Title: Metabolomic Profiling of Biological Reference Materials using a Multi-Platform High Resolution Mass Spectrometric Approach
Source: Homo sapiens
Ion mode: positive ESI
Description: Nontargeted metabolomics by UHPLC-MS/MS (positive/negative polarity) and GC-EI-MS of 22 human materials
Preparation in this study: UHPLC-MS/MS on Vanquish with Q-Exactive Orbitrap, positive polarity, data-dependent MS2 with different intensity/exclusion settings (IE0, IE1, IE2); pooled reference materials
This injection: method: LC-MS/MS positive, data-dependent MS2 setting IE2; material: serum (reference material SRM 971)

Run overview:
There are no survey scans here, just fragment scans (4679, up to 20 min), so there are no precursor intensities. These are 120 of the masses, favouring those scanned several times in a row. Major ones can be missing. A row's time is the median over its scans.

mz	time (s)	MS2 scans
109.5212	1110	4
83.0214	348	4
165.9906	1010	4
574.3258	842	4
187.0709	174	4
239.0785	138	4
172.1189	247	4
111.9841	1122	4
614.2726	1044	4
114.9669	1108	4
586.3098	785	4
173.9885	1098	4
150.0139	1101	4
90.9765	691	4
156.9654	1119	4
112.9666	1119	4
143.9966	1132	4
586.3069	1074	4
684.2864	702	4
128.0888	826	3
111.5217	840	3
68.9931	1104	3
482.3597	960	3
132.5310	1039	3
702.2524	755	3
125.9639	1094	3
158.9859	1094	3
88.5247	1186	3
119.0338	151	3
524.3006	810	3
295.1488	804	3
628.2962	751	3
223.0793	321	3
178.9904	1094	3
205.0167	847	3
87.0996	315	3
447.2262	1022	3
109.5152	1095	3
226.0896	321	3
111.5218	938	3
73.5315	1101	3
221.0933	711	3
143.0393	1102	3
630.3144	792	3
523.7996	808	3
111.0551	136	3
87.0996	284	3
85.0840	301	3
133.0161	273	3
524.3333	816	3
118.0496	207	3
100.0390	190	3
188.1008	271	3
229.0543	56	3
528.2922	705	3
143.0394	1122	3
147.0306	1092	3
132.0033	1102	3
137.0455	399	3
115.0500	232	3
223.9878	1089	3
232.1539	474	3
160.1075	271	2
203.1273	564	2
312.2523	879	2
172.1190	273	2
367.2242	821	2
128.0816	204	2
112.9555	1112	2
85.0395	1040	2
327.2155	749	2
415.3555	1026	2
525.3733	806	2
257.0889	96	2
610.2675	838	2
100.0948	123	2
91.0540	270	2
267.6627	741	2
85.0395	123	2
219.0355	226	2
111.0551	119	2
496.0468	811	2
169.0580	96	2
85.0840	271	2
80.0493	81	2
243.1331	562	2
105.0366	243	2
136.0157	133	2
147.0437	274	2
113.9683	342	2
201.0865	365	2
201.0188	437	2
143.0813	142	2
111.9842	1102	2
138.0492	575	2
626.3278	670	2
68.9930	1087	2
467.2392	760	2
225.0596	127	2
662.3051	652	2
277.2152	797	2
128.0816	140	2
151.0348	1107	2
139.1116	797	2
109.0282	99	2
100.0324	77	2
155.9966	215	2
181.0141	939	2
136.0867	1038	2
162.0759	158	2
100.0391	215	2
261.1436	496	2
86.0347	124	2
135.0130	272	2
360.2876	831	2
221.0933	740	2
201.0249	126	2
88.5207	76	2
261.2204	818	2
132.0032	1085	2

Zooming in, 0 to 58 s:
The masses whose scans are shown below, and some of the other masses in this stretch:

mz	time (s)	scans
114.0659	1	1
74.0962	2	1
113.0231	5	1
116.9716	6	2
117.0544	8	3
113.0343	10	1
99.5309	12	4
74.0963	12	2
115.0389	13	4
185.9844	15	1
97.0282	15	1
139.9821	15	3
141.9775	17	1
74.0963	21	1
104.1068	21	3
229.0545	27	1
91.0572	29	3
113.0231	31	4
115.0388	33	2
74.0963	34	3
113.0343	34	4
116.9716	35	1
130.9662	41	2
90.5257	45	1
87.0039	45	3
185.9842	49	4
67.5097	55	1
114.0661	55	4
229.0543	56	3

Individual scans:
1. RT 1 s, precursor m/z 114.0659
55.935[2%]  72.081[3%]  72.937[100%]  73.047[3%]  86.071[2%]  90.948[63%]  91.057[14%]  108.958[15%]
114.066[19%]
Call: Best ion formula, uncertain: C4H8N3O+. The call may need more than this one scan. Much of the strong signal is not assigned to this ion.

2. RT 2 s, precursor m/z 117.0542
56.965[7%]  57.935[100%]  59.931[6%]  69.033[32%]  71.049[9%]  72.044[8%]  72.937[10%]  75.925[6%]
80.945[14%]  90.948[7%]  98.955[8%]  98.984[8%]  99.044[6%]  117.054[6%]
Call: C5H9O3+; most likely C5H8O3 as [M+H]+. No structure assigned.

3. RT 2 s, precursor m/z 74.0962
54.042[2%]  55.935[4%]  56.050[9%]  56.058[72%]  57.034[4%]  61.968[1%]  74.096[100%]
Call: Ion formula C4H12N+; adduct and structure open.

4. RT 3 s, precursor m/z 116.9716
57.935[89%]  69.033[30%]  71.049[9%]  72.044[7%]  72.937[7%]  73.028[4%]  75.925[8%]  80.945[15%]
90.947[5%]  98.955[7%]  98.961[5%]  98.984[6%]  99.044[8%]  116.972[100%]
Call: Reads as inorganic or metal-containing ion.

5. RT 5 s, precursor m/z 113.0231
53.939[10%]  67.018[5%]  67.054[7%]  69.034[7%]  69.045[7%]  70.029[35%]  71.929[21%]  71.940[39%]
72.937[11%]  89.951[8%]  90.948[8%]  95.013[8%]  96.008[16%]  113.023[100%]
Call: C5H5O3+; most likely C5H4O3 as [M+H]+. No structure assigned.

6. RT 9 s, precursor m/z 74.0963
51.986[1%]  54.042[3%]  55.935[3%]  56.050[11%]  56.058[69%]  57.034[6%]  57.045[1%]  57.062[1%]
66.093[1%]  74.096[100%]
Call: Ion formula C4H12N+; adduct and structure open.

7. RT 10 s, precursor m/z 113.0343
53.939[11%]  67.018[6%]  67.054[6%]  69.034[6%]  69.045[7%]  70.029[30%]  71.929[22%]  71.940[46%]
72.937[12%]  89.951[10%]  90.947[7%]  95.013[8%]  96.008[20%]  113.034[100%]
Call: C4H5N2O2+; most likely C4H4N2O2 as [M+H]+. No structure assigned.

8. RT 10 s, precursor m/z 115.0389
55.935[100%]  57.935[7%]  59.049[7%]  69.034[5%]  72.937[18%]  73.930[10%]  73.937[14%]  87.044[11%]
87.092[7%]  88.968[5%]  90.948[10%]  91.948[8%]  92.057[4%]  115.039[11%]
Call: Ion formula C5H7O3+; adduct and structure open. A better scan would help confirm this. Much of the strong signal is not assigned to this ion.

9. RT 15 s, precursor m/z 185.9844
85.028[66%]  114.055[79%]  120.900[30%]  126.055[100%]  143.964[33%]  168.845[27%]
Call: Likely iron adduct ion: FeC5H8NO3+. A better scan would help confirm this.

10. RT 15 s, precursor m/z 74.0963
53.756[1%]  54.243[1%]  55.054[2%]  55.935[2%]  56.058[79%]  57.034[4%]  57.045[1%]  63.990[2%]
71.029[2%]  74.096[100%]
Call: Ion formula C4H12N+; adduct and structure open.

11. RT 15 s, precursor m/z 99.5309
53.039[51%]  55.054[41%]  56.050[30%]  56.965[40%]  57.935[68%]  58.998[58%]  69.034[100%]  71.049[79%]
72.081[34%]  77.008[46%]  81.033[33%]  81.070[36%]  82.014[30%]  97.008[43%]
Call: Unknown.

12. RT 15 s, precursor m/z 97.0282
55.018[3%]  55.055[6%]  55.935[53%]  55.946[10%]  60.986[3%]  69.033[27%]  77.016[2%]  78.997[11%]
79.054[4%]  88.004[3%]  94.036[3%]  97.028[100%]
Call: Best ion formula, uncertain: C5H5O2+.

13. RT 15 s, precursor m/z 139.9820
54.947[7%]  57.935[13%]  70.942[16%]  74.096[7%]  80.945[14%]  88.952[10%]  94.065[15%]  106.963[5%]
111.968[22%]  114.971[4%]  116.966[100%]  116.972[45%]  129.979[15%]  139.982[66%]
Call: Reads as inorganic or metal-containing ion.

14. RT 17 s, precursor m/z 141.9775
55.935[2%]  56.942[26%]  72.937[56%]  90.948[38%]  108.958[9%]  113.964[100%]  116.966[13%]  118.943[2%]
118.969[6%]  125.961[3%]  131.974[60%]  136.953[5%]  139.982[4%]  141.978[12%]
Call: Reads as inorganic or metal-containing ion.

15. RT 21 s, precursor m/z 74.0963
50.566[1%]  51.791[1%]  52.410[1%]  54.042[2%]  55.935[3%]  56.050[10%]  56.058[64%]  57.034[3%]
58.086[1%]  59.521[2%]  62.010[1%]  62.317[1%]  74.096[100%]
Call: Ion formula C4H12N+; adduct and structure open.

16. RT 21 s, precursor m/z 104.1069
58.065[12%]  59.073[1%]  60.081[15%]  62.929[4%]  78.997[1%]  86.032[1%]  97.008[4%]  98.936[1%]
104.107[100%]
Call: Tentatively Choline, C[N+](C)(C)CCO or a related isomer (C5H14NO, [M]+). Class: Organonitrogen compounds.
Peaks:
104.107 C5H14NO+ (precursor)
60.081 C3H10N+ (loss of C2H4O)
58.065 C3H8N+ (loss of C2H6O)
Structure candidates for C5H14NO [M]+, most likely first:
Choline, C[N+](C)(C)CCO 46%
not listed 54%

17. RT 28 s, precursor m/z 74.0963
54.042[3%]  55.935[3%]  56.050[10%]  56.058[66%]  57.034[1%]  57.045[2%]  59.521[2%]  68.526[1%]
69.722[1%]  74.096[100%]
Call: Ion formula C4H12N+; adduct and structure open.

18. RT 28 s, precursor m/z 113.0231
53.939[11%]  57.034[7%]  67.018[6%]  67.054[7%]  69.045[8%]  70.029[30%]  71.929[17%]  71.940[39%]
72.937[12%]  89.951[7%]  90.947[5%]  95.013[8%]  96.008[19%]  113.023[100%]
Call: C5H5O3+; most likely C5H4O3 as [M+H]+. No structure assigned.

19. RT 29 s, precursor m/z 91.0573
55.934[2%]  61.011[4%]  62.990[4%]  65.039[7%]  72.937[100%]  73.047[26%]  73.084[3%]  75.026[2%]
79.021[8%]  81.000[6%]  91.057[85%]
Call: Neutral losses: H2O to 73.047.

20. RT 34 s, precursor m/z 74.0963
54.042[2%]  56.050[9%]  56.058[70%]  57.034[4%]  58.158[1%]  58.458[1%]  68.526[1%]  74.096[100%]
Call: Ion formula C4H12N+; adduct and structure open.

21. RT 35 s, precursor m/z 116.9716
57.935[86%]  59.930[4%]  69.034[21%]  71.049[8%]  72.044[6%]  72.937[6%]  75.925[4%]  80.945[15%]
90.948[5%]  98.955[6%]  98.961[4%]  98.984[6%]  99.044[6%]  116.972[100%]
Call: Reads as inorganic or metal-containing ion.

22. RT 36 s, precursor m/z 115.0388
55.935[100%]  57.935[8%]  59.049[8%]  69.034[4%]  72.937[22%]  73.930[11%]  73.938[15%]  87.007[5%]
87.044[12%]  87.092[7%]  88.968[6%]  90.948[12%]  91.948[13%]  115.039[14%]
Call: Ion formula C5H7O3+; adduct and structure open. A better scan would help confirm this. Much of the strong signal is not assigned to this ion.

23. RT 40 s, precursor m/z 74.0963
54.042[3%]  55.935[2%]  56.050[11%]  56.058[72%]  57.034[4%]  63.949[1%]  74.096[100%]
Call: Ion formula C4H12N+; adduct and structure open.

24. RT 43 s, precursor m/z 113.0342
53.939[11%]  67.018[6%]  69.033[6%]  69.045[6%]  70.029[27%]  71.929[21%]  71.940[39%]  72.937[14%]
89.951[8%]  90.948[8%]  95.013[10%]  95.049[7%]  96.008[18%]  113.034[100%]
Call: C4H5N2O2+; most likely C4H4N2O2 as [M+H]+. No structure assigned.

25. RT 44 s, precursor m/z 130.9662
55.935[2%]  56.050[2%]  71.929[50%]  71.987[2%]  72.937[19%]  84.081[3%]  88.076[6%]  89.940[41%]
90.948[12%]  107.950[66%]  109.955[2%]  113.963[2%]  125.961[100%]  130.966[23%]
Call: Reads as inorganic or metal-containing ion.

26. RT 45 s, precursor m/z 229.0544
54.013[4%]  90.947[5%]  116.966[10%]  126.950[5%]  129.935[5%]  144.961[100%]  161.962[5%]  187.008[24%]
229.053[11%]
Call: Ranked ion formulas (unconfirmed): C12H15Cl2+ 0.17. Neutral losses: C3H6 to 187.008.

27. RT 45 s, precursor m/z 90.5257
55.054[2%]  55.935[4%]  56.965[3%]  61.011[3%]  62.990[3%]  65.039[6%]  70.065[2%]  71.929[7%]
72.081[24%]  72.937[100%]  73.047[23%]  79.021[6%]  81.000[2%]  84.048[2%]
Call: Not annotated.

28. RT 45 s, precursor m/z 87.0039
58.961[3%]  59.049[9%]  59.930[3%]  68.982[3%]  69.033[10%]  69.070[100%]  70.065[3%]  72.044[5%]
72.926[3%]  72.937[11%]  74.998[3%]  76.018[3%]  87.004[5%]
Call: No annotation.

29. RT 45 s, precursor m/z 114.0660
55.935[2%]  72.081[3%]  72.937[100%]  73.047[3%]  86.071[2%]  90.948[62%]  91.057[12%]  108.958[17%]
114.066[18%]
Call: Best ion formula, uncertain: C4H8N3O+. The call may need more than this one scan. Much of the strong signal is not assigned to this ion.

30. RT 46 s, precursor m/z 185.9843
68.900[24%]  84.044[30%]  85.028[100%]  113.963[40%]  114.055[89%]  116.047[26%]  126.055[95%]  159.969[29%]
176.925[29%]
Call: No confident match or formula.

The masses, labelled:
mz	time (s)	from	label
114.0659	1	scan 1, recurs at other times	tentatively C4H8N3O+ (the spectrum may be mixed) (perhaps background, or a peak's tail)
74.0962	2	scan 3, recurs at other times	probably C4H12N+ (perhaps background, or a peak's tail)
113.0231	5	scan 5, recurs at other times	probably C5H4O3 [M+H]+ (perhaps background, or a peak's tail)
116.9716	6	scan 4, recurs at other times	probably an inorganic or metal-containing ion (perhaps background, or a peak's tail)
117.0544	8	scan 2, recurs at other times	probably C5H8O3 [M+H]+ (perhaps background, or a peak's tail)
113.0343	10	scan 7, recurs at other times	probably C4H4N2O2 [M+H]+ (perhaps background, or a peak's tail)
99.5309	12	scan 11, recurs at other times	no label (perhaps background, or a peak's tail)
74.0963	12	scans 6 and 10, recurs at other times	probably C4H12N+ (perhaps background, or a peak's tail)
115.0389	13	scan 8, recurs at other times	probably C5H7O3+ (the spectrum may be mixed) (perhaps background, or a peak's tail)
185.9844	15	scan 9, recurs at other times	probably an iron adduct ion (perhaps background, or a peak's tail)
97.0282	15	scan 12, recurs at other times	tentatively C5H5O2+ (perhaps background, or a peak's tail)
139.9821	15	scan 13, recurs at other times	probably an inorganic or metal-containing ion (perhaps background, or a peak's tail)
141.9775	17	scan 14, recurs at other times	probably an inorganic or metal-containing ion (perhaps background, or a peak's tail)
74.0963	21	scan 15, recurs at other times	probably C4H12N+ (perhaps background, or a peak's tail)
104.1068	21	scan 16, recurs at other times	tentatively Choline or an isomer, C5H14NO [M]+ (perhaps background, or a peak's tail)
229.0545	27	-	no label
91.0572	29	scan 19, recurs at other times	no label (perhaps background, or a peak's tail)
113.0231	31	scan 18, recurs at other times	probably C5H4O3 [M+H]+ (perhaps background, or a peak's tail)
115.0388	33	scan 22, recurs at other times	probably C5H7O3+ (the spectrum may be mixed) (perhaps background, or a peak's tail)
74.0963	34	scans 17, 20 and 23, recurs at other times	probably C4H12N+ (perhaps background, or a peak's tail)
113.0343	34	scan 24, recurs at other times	probably C4H4N2O2 [M+H]+ (perhaps background, or a peak's tail)
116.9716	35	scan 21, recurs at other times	probably an inorganic or metal-containing ion (perhaps background, or a peak's tail)
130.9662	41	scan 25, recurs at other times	probably an inorganic or metal-containing ion (perhaps background, or a peak's tail)
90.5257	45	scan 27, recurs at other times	no label (perhaps background, or a peak's tail)
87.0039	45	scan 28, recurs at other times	no label (perhaps background, or a peak's tail)
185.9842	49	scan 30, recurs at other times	no label (perhaps background, or a peak's tail)
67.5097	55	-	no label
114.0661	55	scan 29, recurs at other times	tentatively C4H8N3O+ (the spectrum may be mixed) (perhaps background, or a peak's tail)
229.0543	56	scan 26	no label